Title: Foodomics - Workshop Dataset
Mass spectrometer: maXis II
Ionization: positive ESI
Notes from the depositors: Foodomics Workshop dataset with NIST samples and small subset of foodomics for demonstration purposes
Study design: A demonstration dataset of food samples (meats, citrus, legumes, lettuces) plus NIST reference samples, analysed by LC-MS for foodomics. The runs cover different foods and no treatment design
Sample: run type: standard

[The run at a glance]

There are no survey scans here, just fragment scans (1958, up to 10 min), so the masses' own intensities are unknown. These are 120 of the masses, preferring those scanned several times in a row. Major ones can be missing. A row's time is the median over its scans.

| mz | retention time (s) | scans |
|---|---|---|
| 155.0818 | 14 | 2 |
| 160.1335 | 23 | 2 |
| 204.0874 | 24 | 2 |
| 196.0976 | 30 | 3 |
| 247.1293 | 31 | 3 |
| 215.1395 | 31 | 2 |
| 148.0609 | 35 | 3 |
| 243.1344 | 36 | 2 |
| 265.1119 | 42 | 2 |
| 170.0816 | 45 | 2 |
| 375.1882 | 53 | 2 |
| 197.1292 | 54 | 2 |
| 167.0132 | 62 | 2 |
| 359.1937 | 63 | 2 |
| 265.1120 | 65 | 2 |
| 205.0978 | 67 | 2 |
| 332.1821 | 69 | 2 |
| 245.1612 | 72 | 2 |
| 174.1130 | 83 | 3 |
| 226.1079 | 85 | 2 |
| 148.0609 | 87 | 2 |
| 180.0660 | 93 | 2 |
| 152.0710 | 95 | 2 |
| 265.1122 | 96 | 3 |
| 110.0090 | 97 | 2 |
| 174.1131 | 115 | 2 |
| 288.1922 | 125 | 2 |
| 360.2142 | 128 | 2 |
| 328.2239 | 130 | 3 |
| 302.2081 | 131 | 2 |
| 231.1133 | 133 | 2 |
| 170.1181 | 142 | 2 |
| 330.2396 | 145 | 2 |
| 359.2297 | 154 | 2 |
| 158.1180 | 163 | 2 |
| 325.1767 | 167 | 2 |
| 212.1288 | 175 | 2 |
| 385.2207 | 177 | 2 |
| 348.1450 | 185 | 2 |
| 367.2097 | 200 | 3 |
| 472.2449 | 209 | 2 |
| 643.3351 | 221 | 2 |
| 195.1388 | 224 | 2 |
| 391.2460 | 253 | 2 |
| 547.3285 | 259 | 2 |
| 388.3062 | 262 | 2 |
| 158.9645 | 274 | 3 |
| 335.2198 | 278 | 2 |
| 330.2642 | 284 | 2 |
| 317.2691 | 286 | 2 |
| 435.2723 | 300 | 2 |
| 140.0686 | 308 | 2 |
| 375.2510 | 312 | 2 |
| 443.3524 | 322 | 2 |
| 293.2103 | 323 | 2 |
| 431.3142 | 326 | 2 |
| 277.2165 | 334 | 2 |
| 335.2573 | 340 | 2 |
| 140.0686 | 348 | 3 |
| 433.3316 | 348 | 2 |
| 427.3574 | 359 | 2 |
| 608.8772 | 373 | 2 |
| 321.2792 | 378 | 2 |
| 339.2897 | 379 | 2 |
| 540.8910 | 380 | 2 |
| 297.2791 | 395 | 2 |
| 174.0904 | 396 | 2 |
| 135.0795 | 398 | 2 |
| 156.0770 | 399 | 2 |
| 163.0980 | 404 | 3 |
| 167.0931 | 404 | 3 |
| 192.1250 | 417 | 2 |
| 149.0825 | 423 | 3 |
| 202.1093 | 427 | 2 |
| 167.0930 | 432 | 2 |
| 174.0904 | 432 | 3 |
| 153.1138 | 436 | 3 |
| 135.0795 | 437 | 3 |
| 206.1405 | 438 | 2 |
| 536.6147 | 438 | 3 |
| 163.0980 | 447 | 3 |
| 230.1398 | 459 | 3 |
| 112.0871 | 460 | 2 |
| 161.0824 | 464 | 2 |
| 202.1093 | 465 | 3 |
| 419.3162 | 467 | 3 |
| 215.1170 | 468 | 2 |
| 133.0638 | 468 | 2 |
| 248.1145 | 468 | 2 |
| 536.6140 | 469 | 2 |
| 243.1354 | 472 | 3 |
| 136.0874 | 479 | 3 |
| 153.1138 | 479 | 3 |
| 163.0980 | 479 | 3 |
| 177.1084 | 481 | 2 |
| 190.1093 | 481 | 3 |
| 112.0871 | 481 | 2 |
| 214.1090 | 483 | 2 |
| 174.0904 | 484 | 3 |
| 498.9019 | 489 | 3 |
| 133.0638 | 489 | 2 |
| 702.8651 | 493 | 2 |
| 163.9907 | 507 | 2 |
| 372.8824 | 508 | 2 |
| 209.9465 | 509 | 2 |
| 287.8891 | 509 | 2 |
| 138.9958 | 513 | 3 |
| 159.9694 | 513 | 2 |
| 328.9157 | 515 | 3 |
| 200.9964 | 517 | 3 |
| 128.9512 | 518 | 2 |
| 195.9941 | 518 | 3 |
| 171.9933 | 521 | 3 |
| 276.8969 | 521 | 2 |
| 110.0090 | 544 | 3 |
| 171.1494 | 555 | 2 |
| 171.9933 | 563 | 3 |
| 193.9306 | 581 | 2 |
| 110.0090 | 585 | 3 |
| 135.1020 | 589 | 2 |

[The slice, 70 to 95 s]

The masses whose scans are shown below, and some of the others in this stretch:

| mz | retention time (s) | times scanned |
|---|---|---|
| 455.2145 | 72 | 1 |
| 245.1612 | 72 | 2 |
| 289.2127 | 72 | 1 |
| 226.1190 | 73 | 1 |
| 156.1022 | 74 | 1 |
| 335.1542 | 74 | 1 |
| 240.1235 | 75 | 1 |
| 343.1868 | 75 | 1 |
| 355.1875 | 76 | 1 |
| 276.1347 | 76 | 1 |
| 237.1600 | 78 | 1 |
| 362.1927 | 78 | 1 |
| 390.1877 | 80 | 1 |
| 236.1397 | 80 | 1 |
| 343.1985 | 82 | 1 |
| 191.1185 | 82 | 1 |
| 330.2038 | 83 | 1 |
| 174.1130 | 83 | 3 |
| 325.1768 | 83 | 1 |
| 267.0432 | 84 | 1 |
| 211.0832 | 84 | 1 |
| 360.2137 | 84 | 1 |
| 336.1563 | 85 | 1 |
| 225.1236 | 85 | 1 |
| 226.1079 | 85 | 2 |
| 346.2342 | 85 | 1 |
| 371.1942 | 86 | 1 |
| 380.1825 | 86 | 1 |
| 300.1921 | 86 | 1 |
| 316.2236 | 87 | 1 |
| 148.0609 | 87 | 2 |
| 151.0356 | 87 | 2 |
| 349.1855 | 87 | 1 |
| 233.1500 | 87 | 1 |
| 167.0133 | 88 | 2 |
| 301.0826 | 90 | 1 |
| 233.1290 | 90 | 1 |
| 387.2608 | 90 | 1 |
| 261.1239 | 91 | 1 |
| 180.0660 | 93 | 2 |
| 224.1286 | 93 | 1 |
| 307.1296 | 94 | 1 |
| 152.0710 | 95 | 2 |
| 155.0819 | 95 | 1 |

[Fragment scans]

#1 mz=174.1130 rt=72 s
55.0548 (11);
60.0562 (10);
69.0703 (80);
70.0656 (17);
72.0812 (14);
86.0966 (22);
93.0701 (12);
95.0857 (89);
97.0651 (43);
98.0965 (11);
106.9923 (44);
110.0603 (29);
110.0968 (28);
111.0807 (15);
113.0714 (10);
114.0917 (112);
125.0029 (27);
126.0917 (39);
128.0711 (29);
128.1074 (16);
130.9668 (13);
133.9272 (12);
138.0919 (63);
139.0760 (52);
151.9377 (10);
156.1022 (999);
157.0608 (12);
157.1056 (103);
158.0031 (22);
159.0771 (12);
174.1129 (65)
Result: Ion C8H16NO3+, likely [M+H]+ of C8H15NO3; structure open. Estimated probability 0.79.
Fragment ions:
- 174.1129 = precursor
- 156.1022 = C8H14NO2+ (loss of H2O)
- 139.0760 = C8H11O2+ (loss of H2O + NH3)
- 138.0919 = C8H12NO+ (loss of 2 H2O)
- 114.0917 = C6H12NO+ (loss of C2H4O2)
- 97.0651 = C6H9O+ (loss of C2H7NO2)
- 95.0857 = C7H11+ (loss of CH5NO3)
- 69.0703 = C5H9+
Candidates for C8H15NO3 [M+H]+, with the chance of each:
- 8-amino-3-oxooctanoic acid, NCCCCCC(=O)CC(=O)O (0.10)
- not listed (0.90)

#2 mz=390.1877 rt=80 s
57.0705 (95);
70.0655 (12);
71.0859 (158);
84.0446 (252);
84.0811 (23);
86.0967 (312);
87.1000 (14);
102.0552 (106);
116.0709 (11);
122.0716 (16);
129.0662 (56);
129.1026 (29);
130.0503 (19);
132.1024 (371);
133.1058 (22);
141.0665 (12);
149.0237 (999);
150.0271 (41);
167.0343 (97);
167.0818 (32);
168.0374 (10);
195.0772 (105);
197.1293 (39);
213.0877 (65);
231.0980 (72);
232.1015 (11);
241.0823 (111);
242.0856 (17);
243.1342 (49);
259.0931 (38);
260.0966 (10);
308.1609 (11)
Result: [M+H]+ of C16H27N3O8; a weak lead is Glu-Glu-Ile, CCC(C)C(NC(=O)C(CCC(=O)O)NC(=O)C(N)CCC(=O)O)C(=O)O or something close to it. Estimated probability 0.51. Likely class: Polypeptides.
Fragment ions:
- 243.1342 = C11H19N2O4+
- 241.0823 = C10H13N2O5+
- 231.0980 = C9H15N2O5+
- 213.0877 = C9H13N2O4+
- 195.0772 = C9H11N2O3+
- 167.0343 = C8H7O4+
- 149.0237 = C8H5O3+
- 132.1024 = C6H14NO2+
- 129.0662 = C5H9N2O2+
- 102.0552 = C4H8NO2+
- 86.0967 = C5H12N+
- 84.0446 = C4H6NO+
- 71.0859 = C5H11+
- 57.0705 = C4H9+

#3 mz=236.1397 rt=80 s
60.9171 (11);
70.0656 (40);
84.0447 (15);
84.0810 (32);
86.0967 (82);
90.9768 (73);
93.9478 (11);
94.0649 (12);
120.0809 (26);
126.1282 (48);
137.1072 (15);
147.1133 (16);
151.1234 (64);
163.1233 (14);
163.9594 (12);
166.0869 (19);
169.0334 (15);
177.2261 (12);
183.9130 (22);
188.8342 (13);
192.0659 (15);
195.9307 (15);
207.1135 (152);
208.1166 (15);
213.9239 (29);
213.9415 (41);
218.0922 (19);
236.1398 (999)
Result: Low-mass fragments fit 166.0869 C9H12NO2+, 163.1233 C10H15N2+, 151.1234 C9H15N2+, 137.1072 C8H13N2+, 126.1282 C8H16N+, 120.0809 C8H10N+, 94.0649 C6H8N+, 86.0967 C5H12N+, 84.0810 C5H10N+, 84.0447 C4H6NO+, 70.0656 C4H8N+. Commonly read as 120.0809 (phenylalanine immonium), 86.0967 (leucine or isoleucine immonium), 84.0810 (lysine or pipecolate immonium), though other structures fit.

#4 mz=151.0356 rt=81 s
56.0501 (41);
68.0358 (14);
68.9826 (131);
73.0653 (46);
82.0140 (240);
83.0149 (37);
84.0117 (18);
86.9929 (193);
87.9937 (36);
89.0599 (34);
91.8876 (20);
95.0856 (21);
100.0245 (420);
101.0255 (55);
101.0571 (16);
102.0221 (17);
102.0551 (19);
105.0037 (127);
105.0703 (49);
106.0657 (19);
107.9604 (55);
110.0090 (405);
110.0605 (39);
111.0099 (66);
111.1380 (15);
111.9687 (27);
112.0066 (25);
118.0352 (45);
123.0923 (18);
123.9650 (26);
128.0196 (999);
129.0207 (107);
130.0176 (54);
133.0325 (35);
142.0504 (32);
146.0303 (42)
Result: Likely magnesium adduct ion: MgC5H7N2O2+. Estimated probability 0.79.

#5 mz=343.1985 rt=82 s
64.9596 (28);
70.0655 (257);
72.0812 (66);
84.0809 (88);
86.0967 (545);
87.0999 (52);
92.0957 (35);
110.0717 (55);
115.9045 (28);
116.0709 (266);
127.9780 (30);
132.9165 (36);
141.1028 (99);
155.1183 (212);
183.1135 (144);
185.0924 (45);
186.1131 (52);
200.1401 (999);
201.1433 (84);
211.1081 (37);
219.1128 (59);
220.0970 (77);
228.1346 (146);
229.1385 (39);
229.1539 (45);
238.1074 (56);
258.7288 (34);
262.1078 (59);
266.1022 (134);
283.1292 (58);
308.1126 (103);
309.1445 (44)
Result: Ion C15H27N4O5+, likely [M+H]+ of C15H26N4O5; structure open. Estimated probability 0.97. Likely class: Carboxylic acids and derivatives.
Fragment ions:
- 283.1292 = C13H19N2O5+ (loss of C2H8N2)
- 238.1074 = C12H16NO4+
- 228.1346 = C10H18N3O3+
- 220.0970 = C12H14NO3+
- 219.1128 = C12H15N2O2+
- 200.1401 = C9H18N3O2+
- 186.1131 = C9H16NO3+
- 185.0924 = C8H13N2O3+
- 183.1135 = C9H15N2O2+
- 155.1183 = C8H15N2O+
- 141.1028 = C7H13N2O+
- 116.0709 = C5H10NO2+
- 110.0717 = C5H8N3+
- 86.0967 = C5H12N+
- 84.0809 = C5H10N+
- 72.0812 = C4H10N+
- 70.0655 = C4H8N+
Candidates for C15H26N4O5 [M+H]+, with the chance of each:
- Asn-Ile-Pro, CCC(C)C(NC(=O)C(N)CC(N)=O)C(=O)N1CCCC1C(=O)O (0.27)
- Asn-Leu-Pro, CC(C)CC(NC(=O)C(N)CC(N)=O)C(=O)N1CCCC1C(=O)O (0.09)
- not listed (0.64)

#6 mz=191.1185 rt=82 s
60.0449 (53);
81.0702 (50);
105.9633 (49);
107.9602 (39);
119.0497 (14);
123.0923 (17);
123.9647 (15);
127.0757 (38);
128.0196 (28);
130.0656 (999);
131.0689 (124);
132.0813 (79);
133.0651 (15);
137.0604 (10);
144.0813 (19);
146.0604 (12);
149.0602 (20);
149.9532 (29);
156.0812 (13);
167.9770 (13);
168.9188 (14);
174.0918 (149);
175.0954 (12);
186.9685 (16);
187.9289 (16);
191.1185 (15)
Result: [M+H]+ of C11H14N2O, probably Tryptophanol, NC(CO)Cc1c[nH]c2ccccc12. Estimated probability 0.72. Likely class: Indoles and derivatives.
Fragment ions:
- 191.1185 = precursor
- 174.0918 = C11H12NO+ (loss of NH3)
- 132.0813 = C9H10N+ from *Cc1c[nH]c2ccccc12
- 130.0656 = C9H8N+ indolylmethyl (quinolinium)
- 81.0702 = C6H9+
- 60.0449 = C2H6NO+
Candidates for C11H14N2O [M+H]+, with the chance of each:
- Tryptophanol, NC(CO)Cc1c[nH]c2ccccc12 (0.72)
- not listed (0.28)

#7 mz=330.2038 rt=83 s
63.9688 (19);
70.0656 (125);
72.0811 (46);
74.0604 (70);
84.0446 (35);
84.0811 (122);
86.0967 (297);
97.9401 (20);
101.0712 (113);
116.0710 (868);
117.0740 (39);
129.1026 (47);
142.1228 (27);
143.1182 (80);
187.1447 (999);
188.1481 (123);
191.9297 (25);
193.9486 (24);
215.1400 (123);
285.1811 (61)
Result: Ion C15H28N3O5+, likely [M+H]+ of C15H27N3O5; structure open. Estimated probability 1.00. Likely class: Carboxylic acids and derivatives.
Fragment ions:
- 285.1811 = C14H25N2O4+ (loss of CH3NO)
- 215.1400 = C10H19N2O3+
- 187.1447 = C9H19N2O2+
- 143.1182 = C7H15N2O+
- 129.1026 = C6H13N2O+
- 116.0710 = C5H10NO2+
- 101.0712 = C4H9N2O+
- 86.0967 = C5H12N+
- 84.0811 = C5H10N+
- 74.0604 = C3H8NO+
- 72.0811 = C4H10N+
- 70.0656 = C4H8N+
Candidates for C15H27N3O5 [M+H]+, with the chance of each:
- Thr-Ile-Pro, CCC(C)C(NC(=O)C(N)C(C)O)C(=O)N1CCCC1C(=O)O (0.17)
- Thr-Leu-Pro, CC(C)CC(NC(=O)C(N)C(C)O)C(=O)N1CCCC1C(=O)O (0.09)
- not listed (0.74)

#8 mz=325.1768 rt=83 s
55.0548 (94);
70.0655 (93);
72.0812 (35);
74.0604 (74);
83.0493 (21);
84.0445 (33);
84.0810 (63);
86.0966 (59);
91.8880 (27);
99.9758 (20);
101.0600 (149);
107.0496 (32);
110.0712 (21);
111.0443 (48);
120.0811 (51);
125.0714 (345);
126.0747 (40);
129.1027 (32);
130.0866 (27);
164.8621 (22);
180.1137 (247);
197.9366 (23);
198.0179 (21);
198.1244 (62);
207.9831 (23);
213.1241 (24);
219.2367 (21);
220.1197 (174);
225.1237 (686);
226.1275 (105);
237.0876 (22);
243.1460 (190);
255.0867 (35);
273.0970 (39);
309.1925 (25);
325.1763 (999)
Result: Low-mass fragments fit 125.0714 C6H9N2O+, 120.0811 C8H10N+, 111.0443 C6H7O2+, 101.0600 C5H9O2+, 86.0966 C5H12N+, 84.0810 C5H10N+, 74.0604 C3H8NO+, 72.0812 C4H10N+, 70.0655 C4H8N+, 55.0548 C4H7+.

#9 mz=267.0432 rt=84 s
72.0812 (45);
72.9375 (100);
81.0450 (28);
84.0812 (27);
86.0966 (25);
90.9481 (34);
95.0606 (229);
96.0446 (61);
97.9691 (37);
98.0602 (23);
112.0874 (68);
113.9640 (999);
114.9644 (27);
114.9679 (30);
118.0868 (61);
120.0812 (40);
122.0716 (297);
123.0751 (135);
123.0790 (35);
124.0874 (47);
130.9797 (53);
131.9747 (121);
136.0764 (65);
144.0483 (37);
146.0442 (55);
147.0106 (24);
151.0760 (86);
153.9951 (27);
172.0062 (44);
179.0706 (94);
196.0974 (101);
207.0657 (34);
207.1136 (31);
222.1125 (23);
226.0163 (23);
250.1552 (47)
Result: Likely iron adduct ion: FeC10H15N2O3+. Estimated probability 0.64.

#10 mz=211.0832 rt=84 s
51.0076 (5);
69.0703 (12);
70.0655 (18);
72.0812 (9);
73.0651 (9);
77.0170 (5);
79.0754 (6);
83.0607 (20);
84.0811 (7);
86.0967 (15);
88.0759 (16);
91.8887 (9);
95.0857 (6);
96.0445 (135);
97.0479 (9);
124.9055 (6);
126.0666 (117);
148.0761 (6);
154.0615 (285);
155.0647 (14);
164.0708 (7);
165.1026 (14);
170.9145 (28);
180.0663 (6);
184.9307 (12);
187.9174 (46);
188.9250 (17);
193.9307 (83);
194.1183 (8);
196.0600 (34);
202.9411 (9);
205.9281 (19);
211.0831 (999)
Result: [M+H]+ of C8H10N4O3; a weak lead is 1,3,7-trimethyluric acid, Cn1c(=O)c2c(nc(O)n2C)n(C)c1=O or something close to it. Estimated probability 0.60. Likely class: Imidazopyrimidines.
Fragment ions:
- 211.0831 = precursor
- 196.0600 = C7H8N4O3+•
- 154.0615 = C6H8N3O2+ (loss of C2H3NO)
- 126.0666 = C5H8N3O+ (loss of C3H3NO2)
- 96.0445 = C5H6NO+
- 83.0607 = C4H7N2+
- 70.0655 = C4H8N+
- 69.0703 = C5H9+
Candidates for C8H10N4O3 [M+H]+, with the chance of each:
- 1,3,7-trimethyluric acid, Cn1c(=O)c2c(nc(O)n2C)n(C)c1=O (0.35)
- 1,7,9-trimethyl-3H-purine-2,6,8-trione, Cn1c(=O)[nH]c2c(c1=O)n(C)c(=O)n2C (0.18)
- 1,3,9-trimethyluric acid, Cn1c(=O)c2[nH]c(=O)n(C)c2n(C)c1=O (0.12)
- not listed (0.35)

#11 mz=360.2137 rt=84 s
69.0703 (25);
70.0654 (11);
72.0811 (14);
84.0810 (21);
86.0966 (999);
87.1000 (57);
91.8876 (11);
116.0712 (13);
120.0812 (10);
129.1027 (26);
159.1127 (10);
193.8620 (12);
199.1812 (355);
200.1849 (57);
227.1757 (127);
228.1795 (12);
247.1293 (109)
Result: Ion C16H30N3O6+, likely [M+H]+ of C16H29N3O6; structure open. Estimated probability 0.99.
Fragment ions:
- 247.1293 = C10H19N2O5+
- 227.1757 = C12H23N2O2+
- 199.1812 = C11H23N2O+
- 86.0966 = C5H12N+
Candidates for C16H29N3O6 [M+H]+, with the chance of each:
- Ile-Ile-Asp, CCC(C)C(N)C(=O)NC(C(=O)NC(CC(=O)O)C(=O)O)C(C)CC (0.11)
- Ile-Leu-Asp, CCC(C)C(N)C(=O)NC(CC(C)C)C(=O)NC(CC(=O)O)C(=O)O (0.09)
- Leu-Ile-Asp, CCC(C)C(NC(=O)C(N)CC(C)C)C(=O)NC(CC(=O)O)C(=O)O (0.08)
- Leu-Leu-Asp, CC(C)CC(N)C(=O)NC(CC(C)C)C(=O)NC(CC(=O)O)C(=O)O (0.06)
- not listed (0.66)

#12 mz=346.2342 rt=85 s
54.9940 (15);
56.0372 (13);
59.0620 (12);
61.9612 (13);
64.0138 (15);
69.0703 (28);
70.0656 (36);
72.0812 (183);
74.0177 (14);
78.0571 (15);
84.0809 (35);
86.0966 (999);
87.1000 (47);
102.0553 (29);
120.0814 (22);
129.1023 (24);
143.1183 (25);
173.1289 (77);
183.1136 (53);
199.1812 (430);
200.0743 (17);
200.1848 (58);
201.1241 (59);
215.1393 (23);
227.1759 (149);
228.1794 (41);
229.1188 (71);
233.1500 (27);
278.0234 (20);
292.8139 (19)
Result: [M+H]+ of C16H31N3O5; a weak lead is Leu-Leu-Thr, CC(C)CC(N)C(=O)NC(CC(C)C)C(=O)NC(C(=O)O)C(C)O or something close to it. Estimated probability 0.50. Likely class: Polypeptides.
Fragment ions:
- 229.1188 = C10H17N2O4+
- 227.1759 = C12H23N2O2+
- 201.1241 = C9H17N2O3+
- 199.1812 = C11H23N2O+
- 183.1136 = C9H15N2O2+
- 173.1289 = C8H17N2O2+
- 86.0966 = C5H12N+
- 72.0812 = C4H10N+

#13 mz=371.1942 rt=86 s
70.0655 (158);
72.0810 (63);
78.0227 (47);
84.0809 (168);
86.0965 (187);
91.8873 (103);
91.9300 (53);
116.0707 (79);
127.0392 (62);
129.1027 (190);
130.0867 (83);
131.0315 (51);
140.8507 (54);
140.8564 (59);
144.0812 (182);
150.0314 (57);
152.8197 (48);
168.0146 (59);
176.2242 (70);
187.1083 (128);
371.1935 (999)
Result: Low-mass fragments fit 144.0812 C10H10N+, 130.0867 C6H12NO2+, 129.1027 C6H13N2O+, 127.0392 C6H7O3+, 116.0707 C5H10NO2+, 86.0965 C5H12N+, 84.0809 C5H10N+, 72.0810 C4H10N+, 70.0655 C4H8N+. Commonly read as 86.0965 (leucine or isoleucine immonium), 84.0809 (lysine or pipecolate immonium), 70.0655 (proline immonium), though other structures fit.

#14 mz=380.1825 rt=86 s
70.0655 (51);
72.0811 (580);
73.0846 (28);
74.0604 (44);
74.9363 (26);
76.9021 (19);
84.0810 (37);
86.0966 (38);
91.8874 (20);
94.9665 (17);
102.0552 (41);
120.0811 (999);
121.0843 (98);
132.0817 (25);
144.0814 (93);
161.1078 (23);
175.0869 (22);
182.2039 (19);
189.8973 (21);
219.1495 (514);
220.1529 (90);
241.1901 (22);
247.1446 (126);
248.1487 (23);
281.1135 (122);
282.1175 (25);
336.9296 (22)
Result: [M+H]+ of C18H25N3O6; a weak lead is Val-Phe-Asp, CC(C)C(N)C(=O)NC(Cc1ccccc1)C(=O)NC(CC(=O)O)C(=O)O or something close to it. Estimated probability 0.61. Likely class: Polypeptides.
Fragment ions:
- 281.1135 = C13H17N2O5+ (loss of C5H9NO)
- 247.1446 = C14H19N2O2+
- 219.1495 = C13H19N2O+
- 144.0814 = C10H10N+
- 120.0811 = C8H10N+
- 102.0552 = C4H8NO2+
- 74.0604 = C3H8NO+
- 72.0811 = C4H10N+
- 70.0655 = C4H8N+

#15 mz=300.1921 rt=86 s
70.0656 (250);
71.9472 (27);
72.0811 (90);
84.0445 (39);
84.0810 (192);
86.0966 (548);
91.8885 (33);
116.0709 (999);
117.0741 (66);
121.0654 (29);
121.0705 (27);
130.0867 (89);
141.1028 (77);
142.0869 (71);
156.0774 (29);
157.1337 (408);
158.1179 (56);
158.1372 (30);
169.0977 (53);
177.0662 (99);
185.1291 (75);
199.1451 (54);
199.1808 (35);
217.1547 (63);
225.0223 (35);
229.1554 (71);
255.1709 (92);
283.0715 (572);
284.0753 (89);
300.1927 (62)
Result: [M+H]+ of C14H25N3O4; a weak lead is Ala-Ile-Pro, CCC(C)C(NC(=O)C(C)N)C(=O)N1CCCC1C(=O)O or something close to it. Estimated probability 0.52. Likely class: Carboxylic acids and derivatives.
Fragment ions:
- 300.1927 = precursor
- 255.1709 = C13H23N2O3+ (loss of CH3NO)
- 229.1554 = C11H21N2O3+ (loss of C3H5NO)
- 217.1547 = C10H21N2O3+ (loss of C4H5NO)
- 199.1451 = C10H19N2O2+
- 185.1291 = C9H17N2O2+
- 169.0977 = C8H13N2O2+
- 158.1179 = C8H16NO2+
- 157.1337 = C8H17N2O+
- 142.0869 = C7H12NO2+
- 141.1028 = C7H13N2O+
- 130.0867 = C6H12NO2+
- 116.0709 = C5H10NO2+
- 86.0966 = C5H12N+
- 84.0810 = C5H10N+
- 72.0811 = C4H10N+
- 70.0656 = C4H8N+
Candidates for C14H25N3O4 [M+H]+, with the chance of each:
- Ala-Ile-Pro, CCC(C)C(NC(=O)C(C)N)C(=O)N1CCCC1C(=O)O (0.40)
- Ala-Leu-Pro, CC(C)CC(NC(=O)C(C)N)C(=O)N1CCCC1C(=O)O (0.04)
- Leu-Ala-Pro, CC(C)CC(N)C(=O)NC(C)C(=O)N1CCCC1C(=O)O (0.03)
- not listed (0.53)

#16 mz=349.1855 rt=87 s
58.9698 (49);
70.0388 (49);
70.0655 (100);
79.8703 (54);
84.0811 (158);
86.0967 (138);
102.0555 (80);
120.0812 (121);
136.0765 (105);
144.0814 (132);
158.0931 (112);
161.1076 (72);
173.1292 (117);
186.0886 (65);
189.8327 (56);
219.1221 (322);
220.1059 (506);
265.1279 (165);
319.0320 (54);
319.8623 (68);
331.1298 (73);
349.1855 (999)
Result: Low-mass fragments fit 173.1292 C8H17N2O2+, 161.1076 C10H13N2+, 158.0931 C6H12N3O2+, 144.0814 C10H10N+, 136.0765 C8H10NO+, 120.0812 C8H10N+, 102.0555 C4H8NO2+, 86.0967 C5H12N+, 84.0811 C5H10N+, 70.0655 C4H8N+. Commonly read as 136.0765 (tyrosine immonium), 120.0812 (phenylalanine immonium), 86.0967 (leucine or isoleucine immonium), though other structures fit.

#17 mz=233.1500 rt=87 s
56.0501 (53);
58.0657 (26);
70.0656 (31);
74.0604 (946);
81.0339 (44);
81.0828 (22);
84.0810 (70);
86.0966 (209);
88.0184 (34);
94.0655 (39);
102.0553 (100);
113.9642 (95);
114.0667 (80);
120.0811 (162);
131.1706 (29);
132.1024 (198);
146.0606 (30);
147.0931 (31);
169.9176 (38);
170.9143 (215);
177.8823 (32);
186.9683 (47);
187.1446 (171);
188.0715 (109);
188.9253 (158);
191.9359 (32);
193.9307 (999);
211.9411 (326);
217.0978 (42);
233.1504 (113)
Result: Ion C10H21N2O4+, likely [M+H]+ of C10H20N2O4; structure open.

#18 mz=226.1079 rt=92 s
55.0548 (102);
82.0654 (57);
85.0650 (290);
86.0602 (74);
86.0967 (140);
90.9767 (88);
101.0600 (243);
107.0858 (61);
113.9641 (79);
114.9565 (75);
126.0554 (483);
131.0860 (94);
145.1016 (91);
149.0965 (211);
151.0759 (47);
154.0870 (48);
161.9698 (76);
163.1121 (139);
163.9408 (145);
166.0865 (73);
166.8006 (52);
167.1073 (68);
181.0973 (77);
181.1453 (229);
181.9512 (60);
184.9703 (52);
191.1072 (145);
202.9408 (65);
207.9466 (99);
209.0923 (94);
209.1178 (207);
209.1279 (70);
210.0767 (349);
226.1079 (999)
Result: Best ion formula, uncertain: C11H16NO4+. Estimated probability 0.78.
Fragment ions:
- 226.1079 = precursor
- 210.0767 = C10H12NO4+ (loss of CH4)
- 167.1073 = C10H15O2+ (loss of CHNO2)
- 166.0865 = C9H12NO2+ (loss of C2H4O2)
- 154.0870 = C8H12NO2+ (loss of C3H4O2)
- 151.0759 = C9H11O2+ (loss of C2H5NO2)
- 149.0965 = C10H13O+ (loss of CH3NO3)
- 131.0860 = C10H11+ (loss of CH5NO4)
- 126.0554 = C6H8NO2+
- 107.0858 = C8H11+
- 101.0600 = C5H9O2+
- 86.0967 = C5H12N+
- 86.0602 = C4H8NO+
- 85.0650 = C5H9O+
- 82.0654 = C5H8N+
- 55.0548 = C4H7+

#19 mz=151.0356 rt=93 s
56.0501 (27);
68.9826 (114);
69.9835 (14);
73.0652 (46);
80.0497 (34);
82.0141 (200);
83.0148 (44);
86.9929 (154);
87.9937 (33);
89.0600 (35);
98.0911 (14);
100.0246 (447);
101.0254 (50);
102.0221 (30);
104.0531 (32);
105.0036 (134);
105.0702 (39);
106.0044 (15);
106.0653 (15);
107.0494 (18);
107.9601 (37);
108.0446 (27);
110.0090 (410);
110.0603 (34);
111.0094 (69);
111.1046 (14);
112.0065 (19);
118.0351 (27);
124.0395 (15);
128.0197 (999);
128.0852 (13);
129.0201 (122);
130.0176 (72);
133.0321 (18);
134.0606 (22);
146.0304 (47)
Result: Likely magnesium adduct ion: MgC5H7N2O2+. Estimated probability 0.79.

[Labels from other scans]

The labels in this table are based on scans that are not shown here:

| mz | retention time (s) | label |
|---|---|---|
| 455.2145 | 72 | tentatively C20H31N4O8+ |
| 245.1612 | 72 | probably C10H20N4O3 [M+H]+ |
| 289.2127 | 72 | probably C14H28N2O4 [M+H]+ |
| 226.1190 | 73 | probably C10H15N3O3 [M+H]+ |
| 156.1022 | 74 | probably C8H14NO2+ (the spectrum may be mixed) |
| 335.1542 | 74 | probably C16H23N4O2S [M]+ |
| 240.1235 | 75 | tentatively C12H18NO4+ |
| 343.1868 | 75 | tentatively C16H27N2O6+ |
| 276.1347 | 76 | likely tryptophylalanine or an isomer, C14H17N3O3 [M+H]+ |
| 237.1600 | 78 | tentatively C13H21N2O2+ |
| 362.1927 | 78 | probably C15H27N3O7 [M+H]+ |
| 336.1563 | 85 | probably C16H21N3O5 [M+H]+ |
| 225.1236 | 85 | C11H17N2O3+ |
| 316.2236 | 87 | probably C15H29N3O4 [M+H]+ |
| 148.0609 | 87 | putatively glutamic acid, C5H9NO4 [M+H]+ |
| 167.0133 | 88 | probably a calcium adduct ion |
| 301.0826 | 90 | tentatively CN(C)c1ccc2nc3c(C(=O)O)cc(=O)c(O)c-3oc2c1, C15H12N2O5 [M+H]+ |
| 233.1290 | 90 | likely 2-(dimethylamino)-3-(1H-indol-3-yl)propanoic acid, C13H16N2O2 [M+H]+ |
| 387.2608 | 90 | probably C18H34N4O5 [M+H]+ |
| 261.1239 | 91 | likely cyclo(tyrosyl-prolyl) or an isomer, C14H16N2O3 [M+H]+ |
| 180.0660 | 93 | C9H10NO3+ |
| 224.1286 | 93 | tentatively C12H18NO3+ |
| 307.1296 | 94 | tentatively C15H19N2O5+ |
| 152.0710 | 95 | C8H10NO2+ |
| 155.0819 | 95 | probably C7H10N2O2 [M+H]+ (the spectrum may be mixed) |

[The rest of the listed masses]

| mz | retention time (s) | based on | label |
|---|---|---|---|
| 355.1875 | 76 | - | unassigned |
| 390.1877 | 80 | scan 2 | tentatively Glu-Glu-Ile or an isomer, C16H27N3O8 [M+H]+ |
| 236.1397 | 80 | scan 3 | unassigned |
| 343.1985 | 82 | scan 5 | probably C15H26N4O5 [M+H]+ |
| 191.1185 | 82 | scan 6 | likely Tryptophanol, C11H14N2O [M+H]+ |
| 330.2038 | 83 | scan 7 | probably C15H27N3O5 [M+H]+ |
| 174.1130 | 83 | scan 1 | probably C8H15NO3 [M+H]+ |
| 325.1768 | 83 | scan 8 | unassigned |
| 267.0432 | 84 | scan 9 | probably an iron adduct ion |
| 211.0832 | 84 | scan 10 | tentatively 1,3,7-trimethyluric acid or an isomer, C8H10N4O3 [M+H]+ |
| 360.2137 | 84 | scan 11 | probably C16H29N3O6 [M+H]+ |
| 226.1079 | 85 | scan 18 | tentatively C11H16NO4+ |
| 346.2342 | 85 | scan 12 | tentatively Leu-Leu-Thr or an isomer, C16H31N3O5 [M+H]+ |
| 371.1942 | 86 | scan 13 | unassigned |
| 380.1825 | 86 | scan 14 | tentatively Val-Phe-Asp or an isomer, C18H25N3O6 [M+H]+ |
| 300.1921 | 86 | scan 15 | tentatively Ala-Ile-Pro or an isomer, C14H25N3O4 [M+H]+ |
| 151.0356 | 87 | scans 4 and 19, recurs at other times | probably a magnesium adduct ion (perhaps background, or a peak's tail) |
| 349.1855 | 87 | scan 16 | unassigned |
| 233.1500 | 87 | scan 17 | probably C10H20N2O4 [M+H]+ |